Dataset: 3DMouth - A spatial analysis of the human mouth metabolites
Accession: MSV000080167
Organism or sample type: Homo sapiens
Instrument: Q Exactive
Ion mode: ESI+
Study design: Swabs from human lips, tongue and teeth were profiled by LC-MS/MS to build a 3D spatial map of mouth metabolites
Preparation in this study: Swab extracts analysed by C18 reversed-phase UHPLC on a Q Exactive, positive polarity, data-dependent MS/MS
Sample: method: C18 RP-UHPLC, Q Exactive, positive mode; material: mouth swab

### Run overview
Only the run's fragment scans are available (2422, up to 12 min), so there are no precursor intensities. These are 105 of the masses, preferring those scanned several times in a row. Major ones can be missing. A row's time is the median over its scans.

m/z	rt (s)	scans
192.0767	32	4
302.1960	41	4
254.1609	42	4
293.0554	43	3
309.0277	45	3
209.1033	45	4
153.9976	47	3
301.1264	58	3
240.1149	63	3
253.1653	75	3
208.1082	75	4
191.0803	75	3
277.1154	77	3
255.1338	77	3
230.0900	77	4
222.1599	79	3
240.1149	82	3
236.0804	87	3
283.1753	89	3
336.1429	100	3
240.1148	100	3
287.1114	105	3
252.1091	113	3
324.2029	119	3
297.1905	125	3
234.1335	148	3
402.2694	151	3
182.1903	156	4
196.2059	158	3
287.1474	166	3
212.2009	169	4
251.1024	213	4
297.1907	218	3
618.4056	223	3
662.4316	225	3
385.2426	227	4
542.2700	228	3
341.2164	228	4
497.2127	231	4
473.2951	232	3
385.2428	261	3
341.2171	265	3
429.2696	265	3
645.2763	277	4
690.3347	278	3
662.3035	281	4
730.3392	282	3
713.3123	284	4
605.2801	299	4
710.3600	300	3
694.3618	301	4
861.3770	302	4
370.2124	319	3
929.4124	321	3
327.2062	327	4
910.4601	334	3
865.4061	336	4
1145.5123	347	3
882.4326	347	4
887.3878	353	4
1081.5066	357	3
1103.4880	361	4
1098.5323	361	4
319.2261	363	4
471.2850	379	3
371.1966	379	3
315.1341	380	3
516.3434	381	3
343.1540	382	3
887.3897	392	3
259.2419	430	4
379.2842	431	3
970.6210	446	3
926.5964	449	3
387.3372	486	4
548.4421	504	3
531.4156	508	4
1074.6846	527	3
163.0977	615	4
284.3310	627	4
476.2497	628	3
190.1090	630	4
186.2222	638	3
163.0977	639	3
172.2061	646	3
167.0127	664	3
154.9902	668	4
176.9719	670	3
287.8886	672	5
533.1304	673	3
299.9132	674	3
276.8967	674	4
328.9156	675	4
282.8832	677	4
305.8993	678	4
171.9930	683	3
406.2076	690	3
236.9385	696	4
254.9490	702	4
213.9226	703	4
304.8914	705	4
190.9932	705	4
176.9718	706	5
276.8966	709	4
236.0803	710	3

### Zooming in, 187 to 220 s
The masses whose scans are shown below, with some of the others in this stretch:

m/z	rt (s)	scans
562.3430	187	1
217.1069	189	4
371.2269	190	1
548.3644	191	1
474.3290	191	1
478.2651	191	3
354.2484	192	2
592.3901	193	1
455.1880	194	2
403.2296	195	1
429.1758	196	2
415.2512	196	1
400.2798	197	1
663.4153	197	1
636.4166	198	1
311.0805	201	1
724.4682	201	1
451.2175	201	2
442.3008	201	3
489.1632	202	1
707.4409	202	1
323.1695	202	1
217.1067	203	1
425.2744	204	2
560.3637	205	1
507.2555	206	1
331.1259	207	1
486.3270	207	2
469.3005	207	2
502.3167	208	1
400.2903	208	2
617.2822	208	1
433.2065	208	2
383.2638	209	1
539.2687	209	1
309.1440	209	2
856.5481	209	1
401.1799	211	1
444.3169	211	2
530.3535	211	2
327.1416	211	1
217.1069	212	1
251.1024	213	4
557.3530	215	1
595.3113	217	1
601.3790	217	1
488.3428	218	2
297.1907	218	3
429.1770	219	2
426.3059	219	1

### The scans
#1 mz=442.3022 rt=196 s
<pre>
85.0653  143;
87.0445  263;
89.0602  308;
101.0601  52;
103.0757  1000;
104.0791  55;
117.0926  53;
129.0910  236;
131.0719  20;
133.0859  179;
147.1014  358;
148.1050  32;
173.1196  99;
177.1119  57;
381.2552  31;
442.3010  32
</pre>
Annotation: Ion C20H44NO9+, likely [M+NH4]+ of C20H40O9; structure open. Confidence 0.92. Class: Organooxygen compounds.
Structure candidates for C20H40O9 [M+NH4]+, most likely first: C=CCOCCOCCOCCOCCOCCOCCOCCOCCOC (44%); COCCOCCOCCOCCOCCOCCOCCC(=O)OC(C)(C)C (4%); C=C(C)OCCOCCOCCOCCOCCOCCOCCOCCOC (in silico) (3%); something else (49%)

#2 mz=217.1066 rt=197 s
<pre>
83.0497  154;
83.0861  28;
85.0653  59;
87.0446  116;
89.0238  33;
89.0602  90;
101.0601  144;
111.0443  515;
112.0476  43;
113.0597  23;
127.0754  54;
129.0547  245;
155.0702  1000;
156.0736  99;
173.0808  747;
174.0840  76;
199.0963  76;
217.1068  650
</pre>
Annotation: Ion formula C10H17O5+; adduct and structure open. Possibly formed in the source. Confidence 0.99.

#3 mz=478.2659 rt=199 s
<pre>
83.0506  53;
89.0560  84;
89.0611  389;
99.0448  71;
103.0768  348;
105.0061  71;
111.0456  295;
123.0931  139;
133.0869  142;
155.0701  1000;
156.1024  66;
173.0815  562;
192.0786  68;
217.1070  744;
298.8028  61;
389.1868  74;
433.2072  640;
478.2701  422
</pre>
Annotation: Ion formula C22H40NO10+; adduct and structure open. Another ion of the same compound would help confirm this. Confidence 0.95.

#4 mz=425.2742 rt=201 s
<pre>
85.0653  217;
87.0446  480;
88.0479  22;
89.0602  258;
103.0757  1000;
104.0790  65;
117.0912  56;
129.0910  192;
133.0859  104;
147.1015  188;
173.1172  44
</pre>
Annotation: Comes out with scan 1, and together they fit one molecule, C20H40O9, as [M+NH4]+ there and [M+H]+ here. That would make the ion C20H41O9+.
Structure candidates for C20H40O9 [M+H]+, most likely first: C=CCOCCOCCOCCOCCOCCOCCOCCOCCOC (47%); C=C(C)OCCOCCOCCOCCOCCOCCOCCOCCOC (in silico) (3%); something else (50%)

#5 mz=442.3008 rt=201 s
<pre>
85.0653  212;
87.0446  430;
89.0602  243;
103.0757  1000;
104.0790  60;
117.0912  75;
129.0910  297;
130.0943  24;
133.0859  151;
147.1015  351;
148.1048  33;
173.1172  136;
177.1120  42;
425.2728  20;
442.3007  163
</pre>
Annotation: Ion C20H44NO9+, likely [M+NH4]+ of C20H40O9; structure open. Confidence 0.92. Class: Organooxygen compounds.
Structure candidates for C20H40O9 [M+NH4]+, most likely first: C=CCOCCOCCOCCOCCOCCOCCOCCOCCOC (44%); COCCOCCOCCOCCOCCOCCOCCC(=O)OC(C)(C)C (4%); C=C(C)OCCOCCOCCOCCOCCOCCOCCOCCOC (in silico) (3%); something else (49%)

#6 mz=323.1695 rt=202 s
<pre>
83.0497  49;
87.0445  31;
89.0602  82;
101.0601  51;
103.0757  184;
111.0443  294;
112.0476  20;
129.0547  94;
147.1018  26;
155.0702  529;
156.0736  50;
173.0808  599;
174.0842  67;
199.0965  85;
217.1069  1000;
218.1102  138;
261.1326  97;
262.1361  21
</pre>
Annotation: Ion formula C14H27O8+; adduct and structure open. Confidence 0.98. Class: Fatty Acyls.

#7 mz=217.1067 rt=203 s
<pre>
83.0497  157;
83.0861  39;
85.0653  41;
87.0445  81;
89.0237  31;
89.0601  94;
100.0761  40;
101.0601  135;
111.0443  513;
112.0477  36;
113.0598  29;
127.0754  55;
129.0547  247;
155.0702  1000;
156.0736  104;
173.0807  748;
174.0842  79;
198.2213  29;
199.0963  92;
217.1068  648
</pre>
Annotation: Ion formula C10H17O5+; adduct and structure open. Possibly formed in the source. Confidence 0.99.

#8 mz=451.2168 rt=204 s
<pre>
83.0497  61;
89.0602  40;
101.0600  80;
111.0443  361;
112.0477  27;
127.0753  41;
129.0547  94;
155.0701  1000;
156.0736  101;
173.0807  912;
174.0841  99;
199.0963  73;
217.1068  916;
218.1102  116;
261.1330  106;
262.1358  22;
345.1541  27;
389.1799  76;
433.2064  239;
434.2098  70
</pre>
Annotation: Ion C20H35O11+, likely [M+H]+ of C20H34O11; structure open. Confidence 1.00.
Structure candidates for C20H34O11 [M+H]+, most likely first: O=C(O)CCCCC(=O)OCCOCCOC(=O)CCCCC(=O)OCCOCCO (in silico) (8%); O=C(CCCCC(=O)OCCOCCOC(=O)CCCCC(=O)OCCO)OCCO (in silico) (6%); something else (86%)

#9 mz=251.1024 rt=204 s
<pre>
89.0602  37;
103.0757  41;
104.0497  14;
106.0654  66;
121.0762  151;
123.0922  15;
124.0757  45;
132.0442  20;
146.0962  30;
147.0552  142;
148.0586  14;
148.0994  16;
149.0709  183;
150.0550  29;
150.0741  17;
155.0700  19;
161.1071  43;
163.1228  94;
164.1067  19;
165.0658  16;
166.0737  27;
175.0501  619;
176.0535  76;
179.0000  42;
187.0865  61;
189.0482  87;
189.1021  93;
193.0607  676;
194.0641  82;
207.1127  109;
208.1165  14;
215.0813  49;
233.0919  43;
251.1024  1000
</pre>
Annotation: Ion formula C12H15N2O4+; adduct and structure open. Confidence 1.00.

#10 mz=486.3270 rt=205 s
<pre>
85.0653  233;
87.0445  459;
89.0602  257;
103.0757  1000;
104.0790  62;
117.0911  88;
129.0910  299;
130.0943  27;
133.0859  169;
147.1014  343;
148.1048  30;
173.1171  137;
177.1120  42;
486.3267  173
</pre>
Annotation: [M+NH4]+ of C22H44O10; best candidate, uncertain: C=CCOCCOCCOCCOCCOCCOCCOCCOCCOCCOC. Confidence 0.61. Class: Organooxygen compounds.
Structure candidates for C22H44O10 [M+NH4]+, most likely first: C=CCOCCOCCOCCOCCOCCOCCOCCOCCOCCOC (61%); something else (39%)

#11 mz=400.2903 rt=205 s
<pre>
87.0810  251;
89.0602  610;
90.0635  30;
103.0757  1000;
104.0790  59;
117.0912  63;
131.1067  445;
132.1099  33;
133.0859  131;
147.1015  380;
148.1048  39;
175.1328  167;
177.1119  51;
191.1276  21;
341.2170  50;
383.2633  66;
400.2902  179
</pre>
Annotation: Ion C18H42NO8+, likely [M+NH4]+ of C18H38O8; structure open. Confidence 1.00. Class: Organooxygen compounds.

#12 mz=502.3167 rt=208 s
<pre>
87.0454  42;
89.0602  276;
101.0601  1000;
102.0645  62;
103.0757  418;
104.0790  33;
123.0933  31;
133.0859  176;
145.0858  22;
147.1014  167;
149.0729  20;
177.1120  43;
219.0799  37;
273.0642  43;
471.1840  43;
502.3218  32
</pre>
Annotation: Tentative composition C29H44NO6+. The call may need more than this one scan. Confidence 0.59.
Structure candidates for C29H40O6 [M+NH4]+, most likely first: CCCc1ccc(C2OC(C(O)CO)C3OC(c4ccc(CCC)cc4)OC(CCC)C3O2)cc1 (46%); something else (54%)

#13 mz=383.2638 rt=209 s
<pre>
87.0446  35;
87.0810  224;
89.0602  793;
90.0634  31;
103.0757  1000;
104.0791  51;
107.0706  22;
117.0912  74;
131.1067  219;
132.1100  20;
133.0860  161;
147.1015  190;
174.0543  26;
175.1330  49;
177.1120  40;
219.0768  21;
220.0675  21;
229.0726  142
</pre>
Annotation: Comes out with scan 11, and together they fit one molecule, C18H38O8, as [M+NH4]+ there and [M+H]+ here. [M+H]+ of C18H38O8; best candidate, uncertain: CCCOCCOCCOCCOCCOCCOCCOCCOC. Confidence 0.52. Class: Organooxygen compounds.
Structure candidates for C18H38O8 [M+H]+, most likely first: CCCOCCOCCOCCOCCOCCOCCOCCOC (52%); COCCOCCOCCOCCOCCOCCOCCOC(C)C (13%); something else (35%)

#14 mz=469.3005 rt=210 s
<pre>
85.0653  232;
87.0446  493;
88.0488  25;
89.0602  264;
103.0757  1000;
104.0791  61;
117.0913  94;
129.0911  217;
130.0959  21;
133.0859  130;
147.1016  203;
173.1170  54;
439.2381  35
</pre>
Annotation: Appears at about the same time as scan 10, and together they fit one molecule, C22H44O10, as [M+NH4]+ there and [M+H]+ here. The ion is then C22H45O10+.

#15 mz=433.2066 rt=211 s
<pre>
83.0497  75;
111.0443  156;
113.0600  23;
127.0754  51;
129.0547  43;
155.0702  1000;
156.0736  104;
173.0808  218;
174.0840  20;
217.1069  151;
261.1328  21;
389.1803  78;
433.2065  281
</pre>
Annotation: Ion formula C20H33O10+; adduct and structure open. Confidence 0.94. Class: Carboxylic acids and derivatives. Possibly formed in the source.

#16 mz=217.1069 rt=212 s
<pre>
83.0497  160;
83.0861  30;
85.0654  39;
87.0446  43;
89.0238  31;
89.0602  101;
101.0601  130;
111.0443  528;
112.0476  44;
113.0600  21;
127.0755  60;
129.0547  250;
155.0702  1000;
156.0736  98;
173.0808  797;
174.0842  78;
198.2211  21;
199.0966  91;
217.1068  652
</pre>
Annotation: Ion formula C10H17O5+; adduct and structure open. Possibly formed in the source. Confidence 0.99.

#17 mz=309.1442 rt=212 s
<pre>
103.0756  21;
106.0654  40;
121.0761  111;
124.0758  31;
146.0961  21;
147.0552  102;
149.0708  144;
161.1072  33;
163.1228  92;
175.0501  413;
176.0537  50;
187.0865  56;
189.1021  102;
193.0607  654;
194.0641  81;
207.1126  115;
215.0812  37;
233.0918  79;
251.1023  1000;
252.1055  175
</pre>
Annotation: Ion C15H21N2O5+, likely [M+H]+ of C15H20N2O5; structure open. Confidence 0.92.

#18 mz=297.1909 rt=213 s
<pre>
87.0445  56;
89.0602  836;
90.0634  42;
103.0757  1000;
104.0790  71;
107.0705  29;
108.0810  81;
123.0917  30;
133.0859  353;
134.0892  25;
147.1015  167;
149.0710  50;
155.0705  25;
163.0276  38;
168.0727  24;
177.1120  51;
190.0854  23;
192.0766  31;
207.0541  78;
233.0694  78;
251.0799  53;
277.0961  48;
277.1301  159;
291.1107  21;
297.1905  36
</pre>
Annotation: Ion C13H29O7+, likely [M+H]+ of C13H28O7; structure open. Confidence 0.97. Class: Organooxygen compounds.
Structure candidates for C13H28O7 [M+H]+, most likely first: hexaethylene glycol monomethyl ether, COCCOCCOCCOCCOCCOCCO (54%); something else (46%)

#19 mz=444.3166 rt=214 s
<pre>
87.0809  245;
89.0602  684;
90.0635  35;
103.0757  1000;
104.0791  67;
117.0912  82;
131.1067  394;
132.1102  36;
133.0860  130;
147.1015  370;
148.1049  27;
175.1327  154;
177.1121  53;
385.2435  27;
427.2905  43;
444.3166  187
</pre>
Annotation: Ion C20H46NO9+, likely [M+NH4]+ of C20H42O9; structure open. Confidence 1.00. Class: Organooxygen compounds.
Structure candidates for C20H42O9 [M+NH4]+, most likely first: CCCOCCOCCOCCOCCOCCOCCOCCOCCOC (35%); COCCOCCOCCOCCOCCOCCOCCOCCOC(C)C (8%); something else (57%)

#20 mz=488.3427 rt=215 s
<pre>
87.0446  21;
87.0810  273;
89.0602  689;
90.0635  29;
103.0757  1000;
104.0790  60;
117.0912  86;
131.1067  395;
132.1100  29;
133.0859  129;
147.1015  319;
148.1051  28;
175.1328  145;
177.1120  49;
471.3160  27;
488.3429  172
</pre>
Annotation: Ion C22H50NO10+, likely [M+NH4]+ of C22H46O10; structure open. Confidence 1.00. Class: Organooxygen compounds.
Structure candidates for C22H46O10 [M+NH4]+, most likely first: CCCOCCOCCOCCOCCOCCOCCOCCOCCOCCOC (49%); COCCOCCOCCOCCOCCOCCOCCOCCOCCOC(C)C (14%); something else (37%)

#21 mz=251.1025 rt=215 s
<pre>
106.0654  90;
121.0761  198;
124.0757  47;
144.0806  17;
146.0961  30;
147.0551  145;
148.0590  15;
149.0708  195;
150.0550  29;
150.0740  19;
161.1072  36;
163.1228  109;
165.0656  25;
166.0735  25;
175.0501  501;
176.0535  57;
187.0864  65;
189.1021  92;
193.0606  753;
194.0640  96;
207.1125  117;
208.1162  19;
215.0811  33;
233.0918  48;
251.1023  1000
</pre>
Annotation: Ion formula C12H15N2O4+; adduct and structure open. Confidence 1.00.

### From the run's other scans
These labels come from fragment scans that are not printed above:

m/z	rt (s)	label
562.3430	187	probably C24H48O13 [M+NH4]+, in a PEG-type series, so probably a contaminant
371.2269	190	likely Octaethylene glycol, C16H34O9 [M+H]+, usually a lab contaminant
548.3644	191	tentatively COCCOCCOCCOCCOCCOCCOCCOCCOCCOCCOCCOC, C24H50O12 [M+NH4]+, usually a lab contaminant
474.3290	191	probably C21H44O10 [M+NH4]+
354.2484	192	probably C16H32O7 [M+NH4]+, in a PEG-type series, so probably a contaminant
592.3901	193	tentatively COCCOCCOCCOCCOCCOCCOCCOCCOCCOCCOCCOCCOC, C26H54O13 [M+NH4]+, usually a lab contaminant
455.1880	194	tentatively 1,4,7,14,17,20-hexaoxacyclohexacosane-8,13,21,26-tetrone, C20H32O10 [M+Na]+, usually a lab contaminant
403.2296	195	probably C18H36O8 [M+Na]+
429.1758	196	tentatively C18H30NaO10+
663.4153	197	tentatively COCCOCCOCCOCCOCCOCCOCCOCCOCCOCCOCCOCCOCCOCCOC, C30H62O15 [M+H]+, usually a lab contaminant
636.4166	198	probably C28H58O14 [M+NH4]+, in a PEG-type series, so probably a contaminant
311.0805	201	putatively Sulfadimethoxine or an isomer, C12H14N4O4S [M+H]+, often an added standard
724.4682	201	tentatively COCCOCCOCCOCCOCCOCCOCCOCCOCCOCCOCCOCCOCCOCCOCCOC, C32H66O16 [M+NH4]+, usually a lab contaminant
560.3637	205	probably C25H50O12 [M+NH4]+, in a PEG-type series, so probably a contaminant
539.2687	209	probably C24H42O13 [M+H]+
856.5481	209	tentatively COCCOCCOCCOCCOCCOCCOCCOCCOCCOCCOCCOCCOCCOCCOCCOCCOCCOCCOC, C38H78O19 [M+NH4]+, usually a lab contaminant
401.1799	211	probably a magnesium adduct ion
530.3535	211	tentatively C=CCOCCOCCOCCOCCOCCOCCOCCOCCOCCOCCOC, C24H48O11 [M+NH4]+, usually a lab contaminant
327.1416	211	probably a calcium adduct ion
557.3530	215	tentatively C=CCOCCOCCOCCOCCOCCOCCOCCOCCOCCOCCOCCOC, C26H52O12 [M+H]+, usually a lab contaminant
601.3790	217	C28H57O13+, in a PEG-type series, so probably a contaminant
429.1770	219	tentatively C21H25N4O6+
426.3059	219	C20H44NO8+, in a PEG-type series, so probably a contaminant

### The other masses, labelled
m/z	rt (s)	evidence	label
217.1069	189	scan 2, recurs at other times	C10H17O5+ (perhaps background, or a peak's tail)
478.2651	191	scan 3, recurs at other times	probably C22H40NO10+ (perhaps background, or a peak's tail)
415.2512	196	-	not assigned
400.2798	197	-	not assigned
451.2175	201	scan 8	probably C20H34O11 [M+H]+
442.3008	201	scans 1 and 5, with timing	probably [M+NH4]+ of the molecule that gives 425.2744 (C20H40O9), in a PEG-type series, so probably a contaminant
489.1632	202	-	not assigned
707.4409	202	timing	probably [M+H]+ of the molecule that gives 724.4682 (C32H66O16), usually a lab contaminant
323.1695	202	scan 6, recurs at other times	C14H27O8+ (perhaps background, or a peak's tail)
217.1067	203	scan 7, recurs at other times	C10H17O5+ (perhaps background, or a peak's tail)
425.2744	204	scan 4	probably C20H40O9 [M+H]+, in a PEG-type series, so probably a contaminant
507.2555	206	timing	probably [M+K]+ of the molecule that gives 486.3270 (tentatively C=CCOCCOCCOCCOCCOCCOCCOCCOCCOCCOC), usually a lab contaminant
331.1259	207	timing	probably [M+Na]+ of the molecule that gives 309.1440 (C15H20N2O5)
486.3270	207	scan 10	tentatively C=CCOCCOCCOCCOCCOCCOCCOCCOCCOCCOC, C22H44O10 [M+NH4]+, usually a lab contaminant
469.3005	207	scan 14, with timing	probably [M+H]+ of the molecule that gives 486.3270 (tentatively C=CCOCCOCCOCCOCCOCCOCCOCCOCCOCCOC), usually a lab contaminant
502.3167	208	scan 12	tentatively C29H44NO6+
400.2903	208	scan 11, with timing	probably [M+NH4]+ of the molecule that gives 383.2638 (tentatively CCCOCCOCCOCCOCCOCCOCCOCCOC), usually a lab contaminant
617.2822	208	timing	probably [2M+H]+ of the molecule that gives 309.1440 (C15H20N2O5)
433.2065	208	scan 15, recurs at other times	C20H33O10+ (perhaps background, or a peak's tail)
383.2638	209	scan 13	tentatively CCCOCCOCCOCCOCCOCCOCCOCCOC, C18H38O8 [M+H]+, usually a lab contaminant
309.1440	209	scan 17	probably C15H20N2O5 [M+H]+
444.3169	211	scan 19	probably C20H42O9 [M+NH4]+, in a PEG-type series, so probably a contaminant
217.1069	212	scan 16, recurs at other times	C10H17O5+ (perhaps background, or a peak's tail)
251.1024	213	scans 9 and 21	C12H15N2O4+
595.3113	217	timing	probably [M+K]+ of the molecule that gives 557.3530 (tentatively C=CCOCCOCCOCCOCCOCCOCCOCCOCCOCCOCCOCCOC), usually a lab contaminant
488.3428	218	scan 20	probably C22H46O10 [M+NH4]+, in a PEG-type series, so probably a contaminant
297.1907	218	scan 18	probably C13H28O7 [M+H]+, in a PEG-type series, so probably a contaminant

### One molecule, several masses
- At 201 s, 2 masses probably come from one molecule, tentatively COCCOCCOCCOCCOCCOCCOCCOCCOCCOCCOCCOCCOCCOCCOCCOC (C32H66O16), usually a lab contaminant: 724.4682 [M+NH4]+ and 707.4409 [M+H]+.
- At 204 s, 2 masses probably come from one molecule, C20H40O9, in a PEG-type series, so probably a contaminant: 425.2744 [M+H]+ and 442.3008 [M+NH4]+.
- At 207 s, 3 masses probably come from one molecule, tentatively C=CCOCCOCCOCCOCCOCCOCCOCCOCCOCCOC (C22H44O10), usually a lab contaminant: 486.3270 [M+NH4]+, 469.3005 [M+H]+ and 507.2555 [M+K]+.
- At 209 s, 2 masses probably come from one molecule, tentatively CCCOCCOCCOCCOCCOCCOCCOCCOC (C18H38O8), usually a lab contaminant: 383.2638 [M+H]+ and 400.2903 [M+NH4]+.
- At 209 s, 3 masses probably come from one molecule, C15H20N2O5: 309.1440 [M+H]+, 331.1259 [M+Na]+ and 617.2822 [2M+H]+.
- At 215 s, 2 masses probably come from one molecule, tentatively C=CCOCCOCCOCCOCCOCCOCCOCCOCCOCCOCCOCCOC (C26H52O12), usually a lab contaminant: 557.3530 [M+H]+ and 595.3113 [M+K]+.